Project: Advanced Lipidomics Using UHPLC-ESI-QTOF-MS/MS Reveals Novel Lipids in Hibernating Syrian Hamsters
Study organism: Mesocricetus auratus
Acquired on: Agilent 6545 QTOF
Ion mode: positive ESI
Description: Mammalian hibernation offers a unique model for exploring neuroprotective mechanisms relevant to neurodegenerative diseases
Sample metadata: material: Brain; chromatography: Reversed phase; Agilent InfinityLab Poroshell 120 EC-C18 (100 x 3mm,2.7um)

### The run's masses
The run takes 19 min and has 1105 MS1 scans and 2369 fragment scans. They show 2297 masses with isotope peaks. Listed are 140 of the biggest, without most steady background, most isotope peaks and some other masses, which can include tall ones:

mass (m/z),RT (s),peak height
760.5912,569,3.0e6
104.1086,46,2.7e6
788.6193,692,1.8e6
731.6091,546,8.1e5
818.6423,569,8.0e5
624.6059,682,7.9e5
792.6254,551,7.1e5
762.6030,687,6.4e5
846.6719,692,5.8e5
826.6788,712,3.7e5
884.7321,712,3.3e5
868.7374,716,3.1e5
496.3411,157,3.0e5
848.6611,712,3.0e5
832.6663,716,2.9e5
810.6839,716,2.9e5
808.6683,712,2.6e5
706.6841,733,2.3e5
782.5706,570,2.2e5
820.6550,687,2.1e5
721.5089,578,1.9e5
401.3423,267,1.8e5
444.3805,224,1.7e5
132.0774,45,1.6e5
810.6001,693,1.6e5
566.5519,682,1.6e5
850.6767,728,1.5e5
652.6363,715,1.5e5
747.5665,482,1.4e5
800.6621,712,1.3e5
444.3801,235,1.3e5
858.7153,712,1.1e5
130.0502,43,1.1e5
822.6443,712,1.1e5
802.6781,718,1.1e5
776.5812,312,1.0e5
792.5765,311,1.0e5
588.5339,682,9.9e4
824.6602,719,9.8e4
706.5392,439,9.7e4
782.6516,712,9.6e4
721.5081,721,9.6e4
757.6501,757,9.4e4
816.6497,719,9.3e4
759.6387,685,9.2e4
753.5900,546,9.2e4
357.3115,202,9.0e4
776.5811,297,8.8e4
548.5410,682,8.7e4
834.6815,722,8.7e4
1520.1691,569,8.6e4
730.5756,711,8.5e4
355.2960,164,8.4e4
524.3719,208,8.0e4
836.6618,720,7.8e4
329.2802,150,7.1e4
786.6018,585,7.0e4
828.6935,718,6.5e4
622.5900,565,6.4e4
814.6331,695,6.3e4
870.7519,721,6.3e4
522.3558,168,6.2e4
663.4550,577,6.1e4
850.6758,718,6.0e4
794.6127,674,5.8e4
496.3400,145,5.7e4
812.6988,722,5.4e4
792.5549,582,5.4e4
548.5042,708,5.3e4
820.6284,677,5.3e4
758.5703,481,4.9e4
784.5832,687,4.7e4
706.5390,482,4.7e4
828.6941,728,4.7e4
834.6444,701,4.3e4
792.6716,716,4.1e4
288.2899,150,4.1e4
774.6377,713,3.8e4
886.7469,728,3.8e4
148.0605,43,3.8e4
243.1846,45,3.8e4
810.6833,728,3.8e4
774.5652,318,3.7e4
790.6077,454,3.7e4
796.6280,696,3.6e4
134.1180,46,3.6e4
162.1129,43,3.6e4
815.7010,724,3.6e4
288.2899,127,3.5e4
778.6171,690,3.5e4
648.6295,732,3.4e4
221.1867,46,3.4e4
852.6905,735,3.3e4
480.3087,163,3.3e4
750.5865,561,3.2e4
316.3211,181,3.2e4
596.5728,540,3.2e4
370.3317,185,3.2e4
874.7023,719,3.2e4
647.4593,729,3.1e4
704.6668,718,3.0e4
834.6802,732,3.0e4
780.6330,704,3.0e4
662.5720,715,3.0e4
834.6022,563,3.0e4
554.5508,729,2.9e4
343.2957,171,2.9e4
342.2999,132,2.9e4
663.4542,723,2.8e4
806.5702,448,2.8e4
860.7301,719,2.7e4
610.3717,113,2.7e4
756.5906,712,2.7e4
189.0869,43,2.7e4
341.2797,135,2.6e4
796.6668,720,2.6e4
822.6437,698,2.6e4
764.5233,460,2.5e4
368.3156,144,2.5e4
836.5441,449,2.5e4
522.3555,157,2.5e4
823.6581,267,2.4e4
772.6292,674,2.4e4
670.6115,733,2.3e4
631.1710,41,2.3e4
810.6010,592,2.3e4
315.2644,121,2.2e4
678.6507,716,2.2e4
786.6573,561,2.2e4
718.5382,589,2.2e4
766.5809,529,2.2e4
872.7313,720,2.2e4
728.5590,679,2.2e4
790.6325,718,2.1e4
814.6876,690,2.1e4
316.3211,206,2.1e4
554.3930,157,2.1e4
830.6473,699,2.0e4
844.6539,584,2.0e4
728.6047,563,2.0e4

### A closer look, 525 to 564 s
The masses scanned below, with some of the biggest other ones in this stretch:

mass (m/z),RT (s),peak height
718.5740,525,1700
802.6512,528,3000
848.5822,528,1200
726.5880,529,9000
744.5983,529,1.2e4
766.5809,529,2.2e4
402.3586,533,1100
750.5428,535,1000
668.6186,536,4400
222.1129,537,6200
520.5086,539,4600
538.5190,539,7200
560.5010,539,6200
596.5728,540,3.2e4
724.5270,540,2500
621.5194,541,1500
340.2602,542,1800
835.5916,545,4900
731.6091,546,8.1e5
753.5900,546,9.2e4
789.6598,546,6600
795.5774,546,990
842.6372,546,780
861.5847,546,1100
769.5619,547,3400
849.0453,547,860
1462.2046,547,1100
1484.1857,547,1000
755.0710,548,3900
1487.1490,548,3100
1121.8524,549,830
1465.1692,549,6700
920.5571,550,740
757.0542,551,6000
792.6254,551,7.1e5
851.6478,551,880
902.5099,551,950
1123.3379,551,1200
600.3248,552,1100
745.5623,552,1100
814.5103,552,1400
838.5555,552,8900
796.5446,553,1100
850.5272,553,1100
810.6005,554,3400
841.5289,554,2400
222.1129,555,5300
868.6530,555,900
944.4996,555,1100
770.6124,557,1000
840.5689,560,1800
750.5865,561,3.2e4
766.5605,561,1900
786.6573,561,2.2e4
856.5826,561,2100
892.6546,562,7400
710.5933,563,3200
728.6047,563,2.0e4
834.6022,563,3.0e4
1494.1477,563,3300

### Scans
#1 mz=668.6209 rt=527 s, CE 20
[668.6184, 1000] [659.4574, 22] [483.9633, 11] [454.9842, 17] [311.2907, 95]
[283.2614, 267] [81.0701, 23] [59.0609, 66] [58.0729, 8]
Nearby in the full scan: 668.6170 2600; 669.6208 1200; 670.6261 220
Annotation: Best ion formula, uncertain: C41H82NO5+. A better scan would help confirm this.

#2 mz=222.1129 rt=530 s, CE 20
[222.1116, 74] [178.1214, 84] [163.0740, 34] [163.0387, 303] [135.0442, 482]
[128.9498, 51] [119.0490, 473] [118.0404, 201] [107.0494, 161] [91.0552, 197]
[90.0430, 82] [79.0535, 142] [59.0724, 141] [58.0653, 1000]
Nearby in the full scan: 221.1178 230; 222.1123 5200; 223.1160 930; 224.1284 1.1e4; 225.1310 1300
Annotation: Ion formula C12H16NO3+; adduct and structure open. Estimated probability 1.00.
Peaks:
- 222.1116: precursor
- 163.0387: C9H7O3+ (loss of C3H9N)
- 135.0442: C8H7O2+ (loss of C4H9NO)
- 119.0490: C8H7O+
- 118.0404: C8H6O+•
- 107.0494: C7H7O+
- 79.0535: C6H7+
- 58.0653: C3H8N+

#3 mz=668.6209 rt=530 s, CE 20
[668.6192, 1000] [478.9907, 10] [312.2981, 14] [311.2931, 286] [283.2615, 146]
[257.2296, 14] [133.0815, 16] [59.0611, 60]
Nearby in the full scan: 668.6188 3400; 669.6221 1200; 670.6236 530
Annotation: Best ion formula, uncertain: C41H82NO5+. A better scan would help confirm this. Estimated probability 0.82.
Peaks:
- 668.6192: precursor
- 311.2931: C20H39O2+

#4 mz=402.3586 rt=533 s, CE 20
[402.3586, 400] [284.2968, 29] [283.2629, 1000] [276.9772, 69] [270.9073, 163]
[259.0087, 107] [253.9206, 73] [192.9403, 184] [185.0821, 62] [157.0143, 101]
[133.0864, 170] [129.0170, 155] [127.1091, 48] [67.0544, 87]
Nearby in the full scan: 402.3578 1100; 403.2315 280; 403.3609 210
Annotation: Best ion formula, uncertain: C23H48NO4+. The call may need more than this one scan. Estimated probability 0.65.
Peaks:
- 402.3586: precursor
- 283.2629: C18H35O2+
- 67.0544: C5H7+

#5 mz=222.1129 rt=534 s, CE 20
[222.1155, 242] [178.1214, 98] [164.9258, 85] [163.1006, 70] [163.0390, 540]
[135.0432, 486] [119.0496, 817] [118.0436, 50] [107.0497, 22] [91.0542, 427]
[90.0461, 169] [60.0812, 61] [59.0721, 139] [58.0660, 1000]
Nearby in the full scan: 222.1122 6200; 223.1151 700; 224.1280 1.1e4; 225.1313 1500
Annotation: Ion formula C12H16NO3+; adduct and structure open. Estimated probability 1.00.
Peaks:
- 163.0390: C9H7O3+ (loss of C3H9N)
- 135.0432: C8H7O2+ (loss of C4H9NO)
- 119.0496: C8H7O+
- 91.0542: C7H7+
- 90.0461: C7H6+•
- 60.0812: C3H10N+
- 58.0660: C3H8N+

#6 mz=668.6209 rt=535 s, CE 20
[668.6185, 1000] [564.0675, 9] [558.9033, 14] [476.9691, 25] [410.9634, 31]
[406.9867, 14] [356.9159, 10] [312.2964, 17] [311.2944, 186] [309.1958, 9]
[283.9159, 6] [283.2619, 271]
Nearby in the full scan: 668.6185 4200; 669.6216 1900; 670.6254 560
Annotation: Best ion formula, uncertain: C41H82NO5+. Estimated probability 0.84.
Peaks:
- 668.6185: precursor
- 311.2944: C20H39O2+
- 283.2619: C18H35O2+

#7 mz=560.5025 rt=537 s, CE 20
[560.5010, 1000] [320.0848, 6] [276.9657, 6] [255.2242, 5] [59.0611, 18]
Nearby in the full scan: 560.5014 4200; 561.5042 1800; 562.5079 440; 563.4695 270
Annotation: Ion formula C34H67NNaO3+; adduct and structure open. Another ion of the same compound would help confirm this.

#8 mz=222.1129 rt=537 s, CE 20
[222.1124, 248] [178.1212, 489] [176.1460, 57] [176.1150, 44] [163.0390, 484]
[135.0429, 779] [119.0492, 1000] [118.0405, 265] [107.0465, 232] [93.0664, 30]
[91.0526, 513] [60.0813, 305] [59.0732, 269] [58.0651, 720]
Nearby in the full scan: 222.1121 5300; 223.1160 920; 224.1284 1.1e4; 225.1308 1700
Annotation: Ion formula C12H16NO3+; adduct and structure open. Estimated probability 1.00.
Peaks:
- 222.1124: precursor
- 163.0390: C9H7O3+ (loss of C3H9N)
- 119.0492: C8H7O+
- 118.0405: C8H6O+•
- 60.0813: C3H10N+
- 58.0651: C3H8N+

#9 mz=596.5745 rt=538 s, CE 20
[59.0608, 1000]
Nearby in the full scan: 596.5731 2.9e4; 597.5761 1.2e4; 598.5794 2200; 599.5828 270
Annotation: Formula candidates: C36H74N3O3+ 0.08. Low-mass fragments fit 59.0608 C2H7N2+.

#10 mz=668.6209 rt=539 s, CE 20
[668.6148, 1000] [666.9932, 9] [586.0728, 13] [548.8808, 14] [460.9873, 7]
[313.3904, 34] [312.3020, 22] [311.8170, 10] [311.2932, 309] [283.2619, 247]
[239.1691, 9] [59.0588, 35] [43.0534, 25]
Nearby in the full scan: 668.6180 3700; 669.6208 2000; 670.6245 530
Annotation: Best ion formula, uncertain: C41H82NO5+. A better scan would help confirm this. Estimated probability 0.82.
Peaks:
- 668.6148: precursor
- 311.2932: C20H39O2+
- 283.2619: C18H35O2+
- 43.0534: C3H7+

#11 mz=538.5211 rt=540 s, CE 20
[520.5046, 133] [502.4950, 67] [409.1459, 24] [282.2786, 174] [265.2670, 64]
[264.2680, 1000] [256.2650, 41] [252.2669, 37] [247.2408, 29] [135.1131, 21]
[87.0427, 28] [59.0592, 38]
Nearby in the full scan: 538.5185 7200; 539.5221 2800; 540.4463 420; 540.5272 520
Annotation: Cer 18:1;O2/16:0, C34H67NO3, [M+H]+; ceramide by its class-specific fragments.
Peaks:
- 282.2786: C18H36NO+
- 264.2680: C18H34N+

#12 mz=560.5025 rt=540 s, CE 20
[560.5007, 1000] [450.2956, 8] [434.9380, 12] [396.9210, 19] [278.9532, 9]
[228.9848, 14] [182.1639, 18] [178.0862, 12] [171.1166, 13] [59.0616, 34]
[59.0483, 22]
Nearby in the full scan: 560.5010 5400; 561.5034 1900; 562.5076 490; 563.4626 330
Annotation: Elutes with scan 11, and together they fit one molecule, C34H67NO3, as [M+H]+ there and [M+Na]+ here. That would make the ion C34H67NNaO3+.

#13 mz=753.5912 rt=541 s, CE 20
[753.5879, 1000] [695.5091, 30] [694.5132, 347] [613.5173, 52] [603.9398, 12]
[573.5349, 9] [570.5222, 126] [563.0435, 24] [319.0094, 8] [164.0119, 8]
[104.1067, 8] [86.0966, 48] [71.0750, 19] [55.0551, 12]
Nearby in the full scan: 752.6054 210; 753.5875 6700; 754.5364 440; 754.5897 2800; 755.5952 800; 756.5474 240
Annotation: Likely formula C41H83N2O6P ([M+Na]+, ion C41H83N2NaO6P+). Estimated probability 0.93.
Peaks:
- 753.5879: precursor
- 695.5091: C37H73N2NaO6P+ (loss of C4H10)
- 694.5132: C38H74NNaO6P+ (loss of C3H9N)
- 86.0966: C5H12N+

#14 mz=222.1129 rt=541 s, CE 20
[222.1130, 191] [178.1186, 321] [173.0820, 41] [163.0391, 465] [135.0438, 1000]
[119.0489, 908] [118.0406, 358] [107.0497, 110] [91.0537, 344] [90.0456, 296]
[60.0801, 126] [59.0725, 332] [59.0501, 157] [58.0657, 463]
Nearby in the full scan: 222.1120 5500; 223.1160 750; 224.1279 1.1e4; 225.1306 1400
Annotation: Ion formula C12H16NO3+; adduct and structure open. Estimated probability 1.00.
Peaks:
- 222.1130: precursor
- 163.0391: C9H7O3+ (loss of C3H9N)
- 135.0438: C8H7O2+ (loss of C4H9NO)
- 119.0489: C8H7O+
- 118.0406: C8H6O+•
- 107.0497: C7H7O+
- 91.0537: C7H7+
- 90.0456: C7H6+•
- 60.0801: C3H10N+
- 58.0657: C3H8N+

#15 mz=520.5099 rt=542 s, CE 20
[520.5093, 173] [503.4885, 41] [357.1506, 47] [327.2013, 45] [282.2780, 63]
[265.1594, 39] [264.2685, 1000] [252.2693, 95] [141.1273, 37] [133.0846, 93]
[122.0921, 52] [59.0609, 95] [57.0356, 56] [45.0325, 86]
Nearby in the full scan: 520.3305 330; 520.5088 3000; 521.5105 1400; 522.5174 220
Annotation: Elutes with scan 11, and together they fit one molecule, C34H67NO3, as [M+H]+ there and [M+H-H2O]+ here. The ion is then C34H66NO2+.
Peaks:
- 520.5093: precursor
- 282.2780: C18H36NO+
- 264.2685: C18H34N+
- 252.2693: C17H34N+
- 45.0325: C2H5O+

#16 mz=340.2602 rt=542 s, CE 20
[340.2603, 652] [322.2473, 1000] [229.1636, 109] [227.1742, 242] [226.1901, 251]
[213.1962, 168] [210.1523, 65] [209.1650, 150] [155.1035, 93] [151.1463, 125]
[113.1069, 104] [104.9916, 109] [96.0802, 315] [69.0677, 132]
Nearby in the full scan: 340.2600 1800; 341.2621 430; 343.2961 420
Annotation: Likely formula C18H33N3O3 ([M+H]+, ion C18H34N3O3+).

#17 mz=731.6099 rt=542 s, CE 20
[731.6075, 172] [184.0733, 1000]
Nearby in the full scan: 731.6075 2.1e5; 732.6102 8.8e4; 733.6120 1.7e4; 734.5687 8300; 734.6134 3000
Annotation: Appears at about the same time as scan 13, and together they fit one molecule, C41H83N2O6P, as [M+Na]+ there and [M+H]+ here. The ion is then C41H84N2O6P+.
Peaks:
- 731.6075: precursor
- 184.0733: C5H15NO4P+

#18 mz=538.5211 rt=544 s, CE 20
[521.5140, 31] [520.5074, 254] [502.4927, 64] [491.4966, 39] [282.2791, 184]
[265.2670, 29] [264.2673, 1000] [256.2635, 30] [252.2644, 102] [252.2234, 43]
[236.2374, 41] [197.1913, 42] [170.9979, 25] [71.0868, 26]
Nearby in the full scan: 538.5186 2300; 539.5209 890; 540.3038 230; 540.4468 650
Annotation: [M+H]+ of Cer 18:1;O2/16:0, C34H67NO3 (rule-based lipid annotation).
Peaks:
- 520.5074: C34H66NO2+ (loss of H2O)
- 282.2791: C18H36NO+
- 264.2673: C18H34N+
- 236.2374: C16H30N+

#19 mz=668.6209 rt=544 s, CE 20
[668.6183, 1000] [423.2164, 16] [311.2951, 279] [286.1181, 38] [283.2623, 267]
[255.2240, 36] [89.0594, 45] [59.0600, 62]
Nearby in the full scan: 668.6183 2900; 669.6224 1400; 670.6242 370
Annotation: Best ion formula, uncertain: C41H82NO5+. A better scan would help confirm this. Estimated probability 0.82.
Peaks:
- 668.6183: precursor
- 311.2951: C20H39O2+
- 283.2623: C18H35O2+

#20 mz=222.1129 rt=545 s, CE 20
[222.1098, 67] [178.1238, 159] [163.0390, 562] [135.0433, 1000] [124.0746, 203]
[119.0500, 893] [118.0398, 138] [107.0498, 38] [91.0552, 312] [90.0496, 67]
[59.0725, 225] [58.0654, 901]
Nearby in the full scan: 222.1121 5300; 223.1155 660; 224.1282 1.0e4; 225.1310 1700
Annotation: Ion formula C12H16NO3+; adduct and structure open. Estimated probability 1.00.
Peaks:
- 222.1098: precursor
- 163.0390: C9H7O3+ (loss of C3H9N)
- 135.0433: C8H7O2+ (loss of C4H9NO)
- 124.0746: C7H10NO+ (loss of C5H6O2)
- 119.0500: C8H7O+
- 58.0654: C3H8N+

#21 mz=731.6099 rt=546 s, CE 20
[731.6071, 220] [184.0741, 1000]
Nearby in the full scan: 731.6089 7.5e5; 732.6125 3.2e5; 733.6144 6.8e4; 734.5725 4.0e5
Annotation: Elutes with scan 13, and the two masses fit one molecule, C41H83N2O6P, as [M+Na]+ there and [M+H]+ here. So this ion is probably C41H84N2O6P+.
Peaks:
- 731.6071: precursor
- 184.0741: C5H15NO4P+

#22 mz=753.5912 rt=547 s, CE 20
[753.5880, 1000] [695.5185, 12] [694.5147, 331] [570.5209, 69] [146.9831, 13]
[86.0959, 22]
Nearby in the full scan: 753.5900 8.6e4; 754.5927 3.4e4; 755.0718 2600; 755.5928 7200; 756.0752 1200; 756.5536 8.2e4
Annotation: [M+Na]+ of SM 36:1;O2, C41H83N2O6P. Estimated probability 0.96.
Peaks:
- 753.5880: precursor
- 694.5147: C38H74NNaO6P+ (loss of C3H9N)
- 570.5209: C36H69NNaO2+
- 86.0959: C5H12N+

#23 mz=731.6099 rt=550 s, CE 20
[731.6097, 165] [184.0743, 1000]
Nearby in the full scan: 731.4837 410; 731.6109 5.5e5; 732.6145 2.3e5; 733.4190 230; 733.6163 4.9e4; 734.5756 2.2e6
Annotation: Elutes with scan 22, and the two masses fit one molecule, C41H83N2O6P, as [M+Na]+ there and [M+H]+ here. The ion is then C41H84N2O6P+.

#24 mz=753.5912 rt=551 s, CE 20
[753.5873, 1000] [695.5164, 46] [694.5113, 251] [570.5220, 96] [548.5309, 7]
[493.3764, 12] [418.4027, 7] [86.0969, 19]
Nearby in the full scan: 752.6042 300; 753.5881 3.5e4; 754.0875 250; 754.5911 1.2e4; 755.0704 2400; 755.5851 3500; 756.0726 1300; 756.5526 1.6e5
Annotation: Likely formula C41H83N2O6P ([M+Na]+, ion C41H83N2NaO6P+). Estimated probability 0.94. Likely class: Sphingolipids.
Peaks:
- 753.5873: precursor
- 694.5113: C38H74NNaO6P+ (loss of C3H9N)
- 86.0969: C5H12N+

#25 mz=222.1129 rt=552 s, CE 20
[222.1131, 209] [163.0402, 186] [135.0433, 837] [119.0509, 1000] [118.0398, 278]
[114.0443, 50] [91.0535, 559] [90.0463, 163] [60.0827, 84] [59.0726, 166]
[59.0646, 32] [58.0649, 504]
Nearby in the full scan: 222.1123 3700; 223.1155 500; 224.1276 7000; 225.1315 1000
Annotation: Ion formula C12H16NO3+; adduct and structure open. Estimated probability 1.00.
Peaks:
- 222.1131: precursor
- 135.0433: C8H7O2+ (loss of C4H9NO)
- 91.0535: C7H7+
- 90.0463: C7H6+•
- 58.0649: C3H8N+

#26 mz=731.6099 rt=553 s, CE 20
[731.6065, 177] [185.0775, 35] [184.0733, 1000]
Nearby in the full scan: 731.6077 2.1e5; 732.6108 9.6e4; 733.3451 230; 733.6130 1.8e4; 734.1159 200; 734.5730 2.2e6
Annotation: Appears at about the same time as scan 22, and the two masses fit one molecule, C41H83N2O6P, as [M+Na]+ there and [M+H]+ here. The ion is then C41H84N2O6P+.
Peaks:
- 731.6065: precursor
- 184.0733: C5H15NO4P+

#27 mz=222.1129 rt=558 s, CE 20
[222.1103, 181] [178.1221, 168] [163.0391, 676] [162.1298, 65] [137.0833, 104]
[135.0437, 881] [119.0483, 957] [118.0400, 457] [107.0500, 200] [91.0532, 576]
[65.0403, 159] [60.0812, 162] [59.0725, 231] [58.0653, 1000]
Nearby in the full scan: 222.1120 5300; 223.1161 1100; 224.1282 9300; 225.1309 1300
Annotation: Ion formula C12H16NO3+; adduct and structure open. Estimated probability 1.00.
Peaks:
- 222.1103: precursor
- 178.1221: C11H16NO+ (loss of CO2)
- 163.0391: C9H7O3+ (loss of C3H9N)
- 137.0833: C8H11NO+•
- 135.0437: C8H7O2+ (loss of C4H9NO)
- 119.0483: C8H7O+
- 107.0500: C7H7O+
- 91.0532: C7H7+
- 60.0812: C3H10N+
- 58.0653: C3H8N+

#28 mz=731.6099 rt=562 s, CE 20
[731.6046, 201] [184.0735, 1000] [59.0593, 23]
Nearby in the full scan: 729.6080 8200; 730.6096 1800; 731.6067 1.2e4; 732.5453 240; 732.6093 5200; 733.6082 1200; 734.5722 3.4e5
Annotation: This mass peaks at the same time as that of scan 22, and the two masses fit one molecule, C41H83N2O6P, as [M+Na]+ there and [M+H]+ here. Fragments are those of a sphingomyelin. Mass fits SM 36:1;O2, C41H83N2O6P, as [M+H]+.
Peaks:
- 731.6046: precursor
- 184.0735: C5H15NO4P+

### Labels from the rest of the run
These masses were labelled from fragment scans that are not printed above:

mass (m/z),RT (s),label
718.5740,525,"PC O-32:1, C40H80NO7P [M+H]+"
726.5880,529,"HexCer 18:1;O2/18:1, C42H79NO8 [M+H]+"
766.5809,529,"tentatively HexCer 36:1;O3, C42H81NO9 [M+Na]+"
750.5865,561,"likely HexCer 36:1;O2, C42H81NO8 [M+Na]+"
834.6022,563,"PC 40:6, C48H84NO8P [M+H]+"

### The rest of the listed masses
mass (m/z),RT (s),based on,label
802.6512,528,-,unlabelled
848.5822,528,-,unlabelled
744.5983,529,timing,probably [M+H]+ of the molecule that gives 766.5809 (tentatively HexCer 36:1;O3)
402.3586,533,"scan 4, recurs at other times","tentatively C23H48NO4+ (perhaps background, or a peak's tail)"
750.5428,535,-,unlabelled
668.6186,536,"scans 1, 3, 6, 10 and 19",tentatively C41H82NO5+
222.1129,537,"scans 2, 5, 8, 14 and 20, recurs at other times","C12H16NO3+ (perhaps background, or a peak's tail)"
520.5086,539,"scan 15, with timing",probably [M+H-H2O]+ of the molecule that gives 538.5190 (Cer 18:1;O2/16:0)
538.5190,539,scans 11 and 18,"Cer 18:1;O2/16:0, C34H67NO3 [M+H]+"
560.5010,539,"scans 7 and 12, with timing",probably [M+Na]+ of the molecule that gives 538.5190 (Cer 18:1;O2/16:0)
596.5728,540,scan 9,unlabelled
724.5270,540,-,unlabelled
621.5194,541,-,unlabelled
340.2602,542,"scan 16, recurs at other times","probably C18H33N3O3 [M+H]+ (perhaps background, or a peak's tail)"
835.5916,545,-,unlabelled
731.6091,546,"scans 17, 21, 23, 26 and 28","SM 36:1;O2, C41H83N2O6P [M+H]+"
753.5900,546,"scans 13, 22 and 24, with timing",probably [M+Na]+ of the molecule that gives 731.6091 (SM 36:1;O2)
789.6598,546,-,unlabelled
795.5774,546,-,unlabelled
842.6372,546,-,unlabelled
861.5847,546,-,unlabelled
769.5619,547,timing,probably [M+K]+ of the molecule that gives 731.6091 (SM 36:1;O2)
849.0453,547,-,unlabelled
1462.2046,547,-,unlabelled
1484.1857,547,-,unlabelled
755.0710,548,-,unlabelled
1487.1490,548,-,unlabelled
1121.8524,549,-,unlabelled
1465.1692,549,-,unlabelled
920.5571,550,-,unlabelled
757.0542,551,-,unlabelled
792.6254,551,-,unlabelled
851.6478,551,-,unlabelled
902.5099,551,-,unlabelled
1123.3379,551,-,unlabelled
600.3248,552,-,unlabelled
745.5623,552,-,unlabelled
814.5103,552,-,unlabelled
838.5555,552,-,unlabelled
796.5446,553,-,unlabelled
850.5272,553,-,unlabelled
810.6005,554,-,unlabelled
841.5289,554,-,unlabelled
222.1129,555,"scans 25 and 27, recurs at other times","C12H16NO3+ (perhaps background, or a peak's tail)"
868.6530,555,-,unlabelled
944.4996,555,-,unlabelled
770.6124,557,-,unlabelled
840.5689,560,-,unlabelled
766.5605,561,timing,probably [M+K]+ of the molecule that gives 750.5865 (likely HexCer 36:1;O2)
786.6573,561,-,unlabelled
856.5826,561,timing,probably [M+Na]+ of the molecule that gives 834.6022 (PC 40:6)
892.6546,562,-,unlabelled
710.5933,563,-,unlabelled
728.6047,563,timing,probably [M+H]+ of the molecule that gives 750.5865 (likely HexCer 36:1;O2)
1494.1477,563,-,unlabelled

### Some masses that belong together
- At 529 s, 2 masses probably come from one molecule, tentatively HexCer 36:1;O3 (C42H81NO9): 766.5809 [M+Na]+ and 744.5983 [M+H]+.
- At 539 s, 3 masses probably come from one molecule, Cer 18:1;O2/16:0 (C34H67NO3): 538.5190 [M+H]+, 560.5010 [M+Na]+ and 520.5086 [M+H-H2O]+.
- At 546 s, 3 masses probably come from one molecule, SM 36:1;O2 (C41H83N2O6P): 731.6091 [M+H]+, 753.5900 [M+Na]+ and 769.5619 [M+K]+.
- At 561 s, 3 masses probably come from one molecule, likely HexCer 36:1;O2 (C42H81NO8): 750.5865 [M+Na]+, 728.6047 [M+H]+ and 766.5605 [M+K]+.
- At 563 s, 2 masses probably come from one molecule, PC 40:6 (C48H84NO8P): 834.6022 [M+H]+ and 856.5826 [M+Na]+.